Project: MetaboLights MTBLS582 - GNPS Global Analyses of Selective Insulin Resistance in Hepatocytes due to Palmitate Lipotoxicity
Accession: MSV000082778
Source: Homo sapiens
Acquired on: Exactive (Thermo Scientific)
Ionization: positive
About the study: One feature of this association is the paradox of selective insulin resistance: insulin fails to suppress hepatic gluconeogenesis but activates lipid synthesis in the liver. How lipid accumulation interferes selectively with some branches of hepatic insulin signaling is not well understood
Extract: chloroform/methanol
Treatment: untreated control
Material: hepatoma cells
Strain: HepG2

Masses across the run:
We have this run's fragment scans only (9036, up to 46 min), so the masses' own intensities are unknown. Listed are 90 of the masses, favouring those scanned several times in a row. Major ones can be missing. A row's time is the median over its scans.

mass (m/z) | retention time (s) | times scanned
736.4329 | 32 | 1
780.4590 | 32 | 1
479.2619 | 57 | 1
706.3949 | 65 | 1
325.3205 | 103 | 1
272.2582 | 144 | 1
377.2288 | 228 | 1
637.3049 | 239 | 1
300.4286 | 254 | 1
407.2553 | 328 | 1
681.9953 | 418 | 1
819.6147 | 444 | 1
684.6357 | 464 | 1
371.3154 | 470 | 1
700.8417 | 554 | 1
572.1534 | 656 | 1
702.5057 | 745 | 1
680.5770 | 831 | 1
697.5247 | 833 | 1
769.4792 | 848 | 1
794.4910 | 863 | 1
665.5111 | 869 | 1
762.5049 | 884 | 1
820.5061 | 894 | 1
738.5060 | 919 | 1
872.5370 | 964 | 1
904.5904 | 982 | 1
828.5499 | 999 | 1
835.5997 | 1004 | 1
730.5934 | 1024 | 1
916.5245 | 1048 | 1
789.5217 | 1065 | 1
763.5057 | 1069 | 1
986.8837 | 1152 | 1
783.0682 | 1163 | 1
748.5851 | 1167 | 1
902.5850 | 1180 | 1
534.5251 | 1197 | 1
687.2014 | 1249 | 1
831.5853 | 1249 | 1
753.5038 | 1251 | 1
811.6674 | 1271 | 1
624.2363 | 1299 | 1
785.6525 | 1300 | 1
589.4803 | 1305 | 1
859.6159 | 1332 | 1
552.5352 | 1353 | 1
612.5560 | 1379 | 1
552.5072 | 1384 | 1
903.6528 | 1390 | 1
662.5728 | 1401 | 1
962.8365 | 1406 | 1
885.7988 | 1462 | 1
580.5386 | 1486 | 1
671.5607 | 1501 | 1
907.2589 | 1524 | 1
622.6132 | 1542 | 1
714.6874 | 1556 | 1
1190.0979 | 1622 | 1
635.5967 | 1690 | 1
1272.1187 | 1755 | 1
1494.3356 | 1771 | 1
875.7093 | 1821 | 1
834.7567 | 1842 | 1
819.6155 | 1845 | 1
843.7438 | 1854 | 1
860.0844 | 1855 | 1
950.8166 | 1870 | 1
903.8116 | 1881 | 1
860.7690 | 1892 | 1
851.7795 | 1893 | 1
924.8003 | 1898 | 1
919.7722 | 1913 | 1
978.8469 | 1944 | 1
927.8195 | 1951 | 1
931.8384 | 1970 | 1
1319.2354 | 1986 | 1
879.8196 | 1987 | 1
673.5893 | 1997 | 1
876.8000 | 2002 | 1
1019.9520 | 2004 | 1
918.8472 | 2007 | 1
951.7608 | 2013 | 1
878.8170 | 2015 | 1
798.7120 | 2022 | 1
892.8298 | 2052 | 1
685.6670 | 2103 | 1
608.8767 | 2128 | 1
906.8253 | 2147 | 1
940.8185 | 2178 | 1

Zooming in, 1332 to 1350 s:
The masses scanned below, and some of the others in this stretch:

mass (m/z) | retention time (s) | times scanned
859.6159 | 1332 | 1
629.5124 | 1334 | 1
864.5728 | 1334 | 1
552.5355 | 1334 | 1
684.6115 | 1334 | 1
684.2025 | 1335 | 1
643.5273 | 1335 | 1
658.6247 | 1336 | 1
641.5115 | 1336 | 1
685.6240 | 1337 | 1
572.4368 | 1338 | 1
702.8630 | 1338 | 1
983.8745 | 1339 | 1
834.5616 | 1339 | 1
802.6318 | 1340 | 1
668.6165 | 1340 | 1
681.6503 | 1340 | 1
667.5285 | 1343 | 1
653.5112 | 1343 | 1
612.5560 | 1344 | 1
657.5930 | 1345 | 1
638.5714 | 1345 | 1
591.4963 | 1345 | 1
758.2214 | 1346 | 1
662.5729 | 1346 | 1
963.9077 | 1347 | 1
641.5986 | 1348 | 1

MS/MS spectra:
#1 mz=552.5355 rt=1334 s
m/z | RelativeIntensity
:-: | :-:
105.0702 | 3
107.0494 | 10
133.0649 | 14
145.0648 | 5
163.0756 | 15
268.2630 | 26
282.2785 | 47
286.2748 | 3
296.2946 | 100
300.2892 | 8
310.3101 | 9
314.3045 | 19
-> The ion is C35H70NO3+.

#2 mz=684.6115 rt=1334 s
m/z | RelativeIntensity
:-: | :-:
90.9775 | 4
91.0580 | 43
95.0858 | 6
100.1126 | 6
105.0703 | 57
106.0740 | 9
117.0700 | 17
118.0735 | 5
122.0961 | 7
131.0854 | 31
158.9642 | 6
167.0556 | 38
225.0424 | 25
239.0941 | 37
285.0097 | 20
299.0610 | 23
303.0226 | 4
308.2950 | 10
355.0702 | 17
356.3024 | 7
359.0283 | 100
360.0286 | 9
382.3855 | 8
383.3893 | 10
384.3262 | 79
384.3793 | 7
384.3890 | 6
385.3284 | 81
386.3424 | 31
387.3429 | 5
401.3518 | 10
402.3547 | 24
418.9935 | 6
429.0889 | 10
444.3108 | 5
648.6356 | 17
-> Small ions: 117.0700 C9H9+, 105.0703 C8H9+, 100.1126 C6H14N+, 95.0858 C7H11+.

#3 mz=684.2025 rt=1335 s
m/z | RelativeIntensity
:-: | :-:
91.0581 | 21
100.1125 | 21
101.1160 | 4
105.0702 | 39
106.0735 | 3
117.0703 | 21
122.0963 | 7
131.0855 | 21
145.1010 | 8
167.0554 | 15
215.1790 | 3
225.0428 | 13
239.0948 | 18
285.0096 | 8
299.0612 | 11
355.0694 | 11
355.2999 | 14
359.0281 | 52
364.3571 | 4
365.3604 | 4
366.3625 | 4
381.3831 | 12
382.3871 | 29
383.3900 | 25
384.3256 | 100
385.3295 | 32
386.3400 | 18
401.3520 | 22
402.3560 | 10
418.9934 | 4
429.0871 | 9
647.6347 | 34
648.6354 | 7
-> Small ions: 131.0855 C10H11+, 117.0703 C9H9+, 105.0702 C8H9+, 100.1125 C6H14N+.

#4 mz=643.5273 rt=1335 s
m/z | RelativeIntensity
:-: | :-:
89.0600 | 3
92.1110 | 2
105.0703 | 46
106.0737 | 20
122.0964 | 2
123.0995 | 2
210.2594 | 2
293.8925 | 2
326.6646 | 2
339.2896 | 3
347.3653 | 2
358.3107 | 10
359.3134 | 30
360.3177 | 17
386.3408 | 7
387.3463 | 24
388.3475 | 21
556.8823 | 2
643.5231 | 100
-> Small ions: 105.0703 C8H9+, 89.0600 C4H9O2+.

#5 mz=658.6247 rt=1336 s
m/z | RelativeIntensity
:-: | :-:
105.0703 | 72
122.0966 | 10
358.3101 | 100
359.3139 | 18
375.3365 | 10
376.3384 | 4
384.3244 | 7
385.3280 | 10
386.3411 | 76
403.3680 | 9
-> Small ions: 122.0966 C8H12N+, 105.0703 C8H9+.

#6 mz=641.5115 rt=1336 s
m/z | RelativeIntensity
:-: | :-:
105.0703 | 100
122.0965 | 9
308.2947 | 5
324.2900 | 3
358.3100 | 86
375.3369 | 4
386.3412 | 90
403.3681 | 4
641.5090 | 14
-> Small ions: 122.0965 C8H12N+, 105.0703 C8H9+.

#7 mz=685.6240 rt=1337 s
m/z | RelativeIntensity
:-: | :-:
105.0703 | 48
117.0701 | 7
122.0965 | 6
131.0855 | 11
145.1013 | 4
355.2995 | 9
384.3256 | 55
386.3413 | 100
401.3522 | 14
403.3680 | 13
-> Tentative composition C44H81N2O3+.

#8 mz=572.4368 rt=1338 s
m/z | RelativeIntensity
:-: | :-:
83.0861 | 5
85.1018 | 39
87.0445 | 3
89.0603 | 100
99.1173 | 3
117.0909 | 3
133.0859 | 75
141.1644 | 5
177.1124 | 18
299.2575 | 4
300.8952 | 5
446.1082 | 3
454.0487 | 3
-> [M+NH4]+ of C28H58O10; a weak lead is CCCCCCCCCCOCCOCCOCCOCCOCCOCCOCCOCCOCCO or something close to it. Likely class: Organooxygen compounds.
Candidates for C28H58O10 [M+NH4]+, with the chance of each:
  CCCCCCCCCCOCCOCCOCCOCCOCCOCCOCCOCCOCCO 0.32
  CC(C)CCCCCCCOCCOCCOCCOCCOCCOCCOCCOCCOCCO 0.04
  something else 0.64
Assigned peaks:
  83.0861 = C6H11+
  85.1018 = C6H13+
  89.0603 = C4H9O2+
  133.0859 = C6H13O3+
  141.1644 = C10H21+
  177.1124 = C8H17O4+

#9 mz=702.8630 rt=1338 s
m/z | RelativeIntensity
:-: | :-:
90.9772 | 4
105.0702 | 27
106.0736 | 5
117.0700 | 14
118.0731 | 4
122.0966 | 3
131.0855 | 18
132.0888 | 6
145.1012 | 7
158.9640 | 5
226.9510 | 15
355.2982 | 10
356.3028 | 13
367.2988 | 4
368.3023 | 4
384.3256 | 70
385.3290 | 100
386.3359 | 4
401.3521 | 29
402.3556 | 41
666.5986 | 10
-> Small ions: 145.1012 C11H13+, 131.0855 C10H11+, 117.0700 C9H9+, 105.0702 C8H9+.

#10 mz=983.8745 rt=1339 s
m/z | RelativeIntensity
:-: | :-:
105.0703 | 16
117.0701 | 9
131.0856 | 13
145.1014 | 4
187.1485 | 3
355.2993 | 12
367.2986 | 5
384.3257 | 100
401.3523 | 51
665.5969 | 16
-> Small ions: 131.0856 C10H11+, 117.0701 C9H9+, 105.0703 C8H9+.

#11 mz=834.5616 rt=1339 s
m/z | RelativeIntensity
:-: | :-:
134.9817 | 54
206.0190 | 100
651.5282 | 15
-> Tentative composition C45H82NNaO9P+.
Candidates for C45H82NO9P [M+Na]+, with the chance of each:
  CCCCCCCCCC=CCC=CCC=CCCC(=O)OC(COC(=O)CCCCCCCCCCCCCCCCC)COP(=O)(O)OCC(N)C(C)=O 0.38
  something else 0.62
Assigned peaks:
  134.9817 = CH5NaO4P+
  206.0190 = C4H10NNaO5P+

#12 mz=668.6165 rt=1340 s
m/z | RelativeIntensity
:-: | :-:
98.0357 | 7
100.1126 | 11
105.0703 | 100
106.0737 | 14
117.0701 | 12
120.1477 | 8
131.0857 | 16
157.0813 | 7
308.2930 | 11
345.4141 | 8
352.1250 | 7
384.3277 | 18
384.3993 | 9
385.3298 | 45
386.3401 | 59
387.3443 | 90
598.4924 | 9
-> Small ions: 131.0857 C10H11+, 117.0701 C9H9+, 105.0703 C8H9+, 100.1126 C6H14N+, 98.0357 C3H4N3O+.

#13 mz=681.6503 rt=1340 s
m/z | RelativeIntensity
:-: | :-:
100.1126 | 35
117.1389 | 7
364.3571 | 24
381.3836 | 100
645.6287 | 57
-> The ion is C42H85N2O4+.

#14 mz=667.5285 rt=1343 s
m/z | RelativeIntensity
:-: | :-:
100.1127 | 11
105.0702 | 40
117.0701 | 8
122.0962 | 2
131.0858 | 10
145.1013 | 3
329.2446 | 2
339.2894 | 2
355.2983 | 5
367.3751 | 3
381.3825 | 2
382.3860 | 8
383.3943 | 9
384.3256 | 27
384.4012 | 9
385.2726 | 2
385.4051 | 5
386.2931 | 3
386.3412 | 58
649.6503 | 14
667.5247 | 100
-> Small ions: 131.0858 C10H11+, 117.0701 C9H9+, 105.0702 C8H9+, 100.1127 C6H14N+.

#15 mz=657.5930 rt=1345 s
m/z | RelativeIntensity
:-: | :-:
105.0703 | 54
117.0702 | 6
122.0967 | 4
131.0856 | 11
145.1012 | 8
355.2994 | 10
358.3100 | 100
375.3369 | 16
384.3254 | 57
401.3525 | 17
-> Tentative composition C42H77N2O3+.

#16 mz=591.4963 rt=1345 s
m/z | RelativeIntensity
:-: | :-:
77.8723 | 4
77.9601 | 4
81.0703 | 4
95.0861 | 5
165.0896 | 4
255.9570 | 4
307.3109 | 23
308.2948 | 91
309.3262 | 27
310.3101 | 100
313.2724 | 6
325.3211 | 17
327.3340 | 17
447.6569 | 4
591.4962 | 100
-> Tentative composition C35H68NaO5+. Some main peaks are unassigned, so the spectrum may be mixed.

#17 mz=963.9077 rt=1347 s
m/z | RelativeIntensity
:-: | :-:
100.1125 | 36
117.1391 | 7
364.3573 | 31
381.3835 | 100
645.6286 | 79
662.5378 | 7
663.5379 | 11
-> Small ions: 117.1391 C6H17N2+, 100.1125 C6H14N+.

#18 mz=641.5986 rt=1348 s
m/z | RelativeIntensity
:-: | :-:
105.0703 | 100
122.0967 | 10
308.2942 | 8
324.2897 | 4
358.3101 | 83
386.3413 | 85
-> Ion C42H77N2O2+, likely [M+H]+ of C42H76N2O2; structure open.

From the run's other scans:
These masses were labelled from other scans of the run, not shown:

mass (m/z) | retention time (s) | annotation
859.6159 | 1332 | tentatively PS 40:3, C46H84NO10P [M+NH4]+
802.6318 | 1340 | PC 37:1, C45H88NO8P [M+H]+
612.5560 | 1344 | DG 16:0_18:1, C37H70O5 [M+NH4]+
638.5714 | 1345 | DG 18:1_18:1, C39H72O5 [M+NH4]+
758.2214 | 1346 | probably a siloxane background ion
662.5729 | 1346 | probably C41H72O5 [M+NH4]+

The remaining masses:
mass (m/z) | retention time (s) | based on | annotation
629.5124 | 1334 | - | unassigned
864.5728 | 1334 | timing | probably [M+Na]+ of the molecule that gives 859.6159 (tentatively PS 40:3)
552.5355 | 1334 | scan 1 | probably C35H70NO3+
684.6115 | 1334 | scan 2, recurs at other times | unassigned (perhaps background, or a peak's tail)
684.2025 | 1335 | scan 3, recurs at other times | unassigned (perhaps background, or a peak's tail)
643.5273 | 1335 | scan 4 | unassigned
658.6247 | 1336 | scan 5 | unassigned
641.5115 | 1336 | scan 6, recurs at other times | unassigned (perhaps background, or a peak's tail)
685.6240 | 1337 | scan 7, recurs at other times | tentatively C44H81N2O3+ (perhaps background, or a peak's tail)
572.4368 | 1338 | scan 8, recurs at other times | tentatively CCCCCCCCCCOCCOCCOCCOCCOCCOCCOCCOCCOCCO or an isomer, C28H58O10 [M+NH4]+, usually a lab contaminant (perhaps background, or a peak's tail)
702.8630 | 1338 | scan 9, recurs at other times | unassigned (perhaps background, or a peak's tail)
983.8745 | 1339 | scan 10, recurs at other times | unassigned (perhaps background, or a peak's tail)
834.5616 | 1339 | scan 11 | tentatively C45H82NNaO9P+
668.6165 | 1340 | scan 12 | unassigned
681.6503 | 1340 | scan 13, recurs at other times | probably C42H85N2O4+ (perhaps background, or a peak's tail)
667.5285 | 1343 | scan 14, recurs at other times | unassigned (perhaps background, or a peak's tail)
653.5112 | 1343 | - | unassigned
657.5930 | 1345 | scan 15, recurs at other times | tentatively C42H77N2O3+ (perhaps background, or a peak's tail)
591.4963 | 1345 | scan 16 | tentatively C35H68NaO5+ (the spectrum may be mixed)
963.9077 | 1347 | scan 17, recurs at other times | unassigned (perhaps background, or a peak's tail)
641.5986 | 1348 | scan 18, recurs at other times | probably C42H76N2O2 [M+H]+ (perhaps background, or a peak's tail)

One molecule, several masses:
- At 1332 s, 2 masses probably come from one molecule, tentatively PS 40:3 (C46H84NO10P): 859.6159 [M+NH4]+ and 864.5728 [M+Na]+.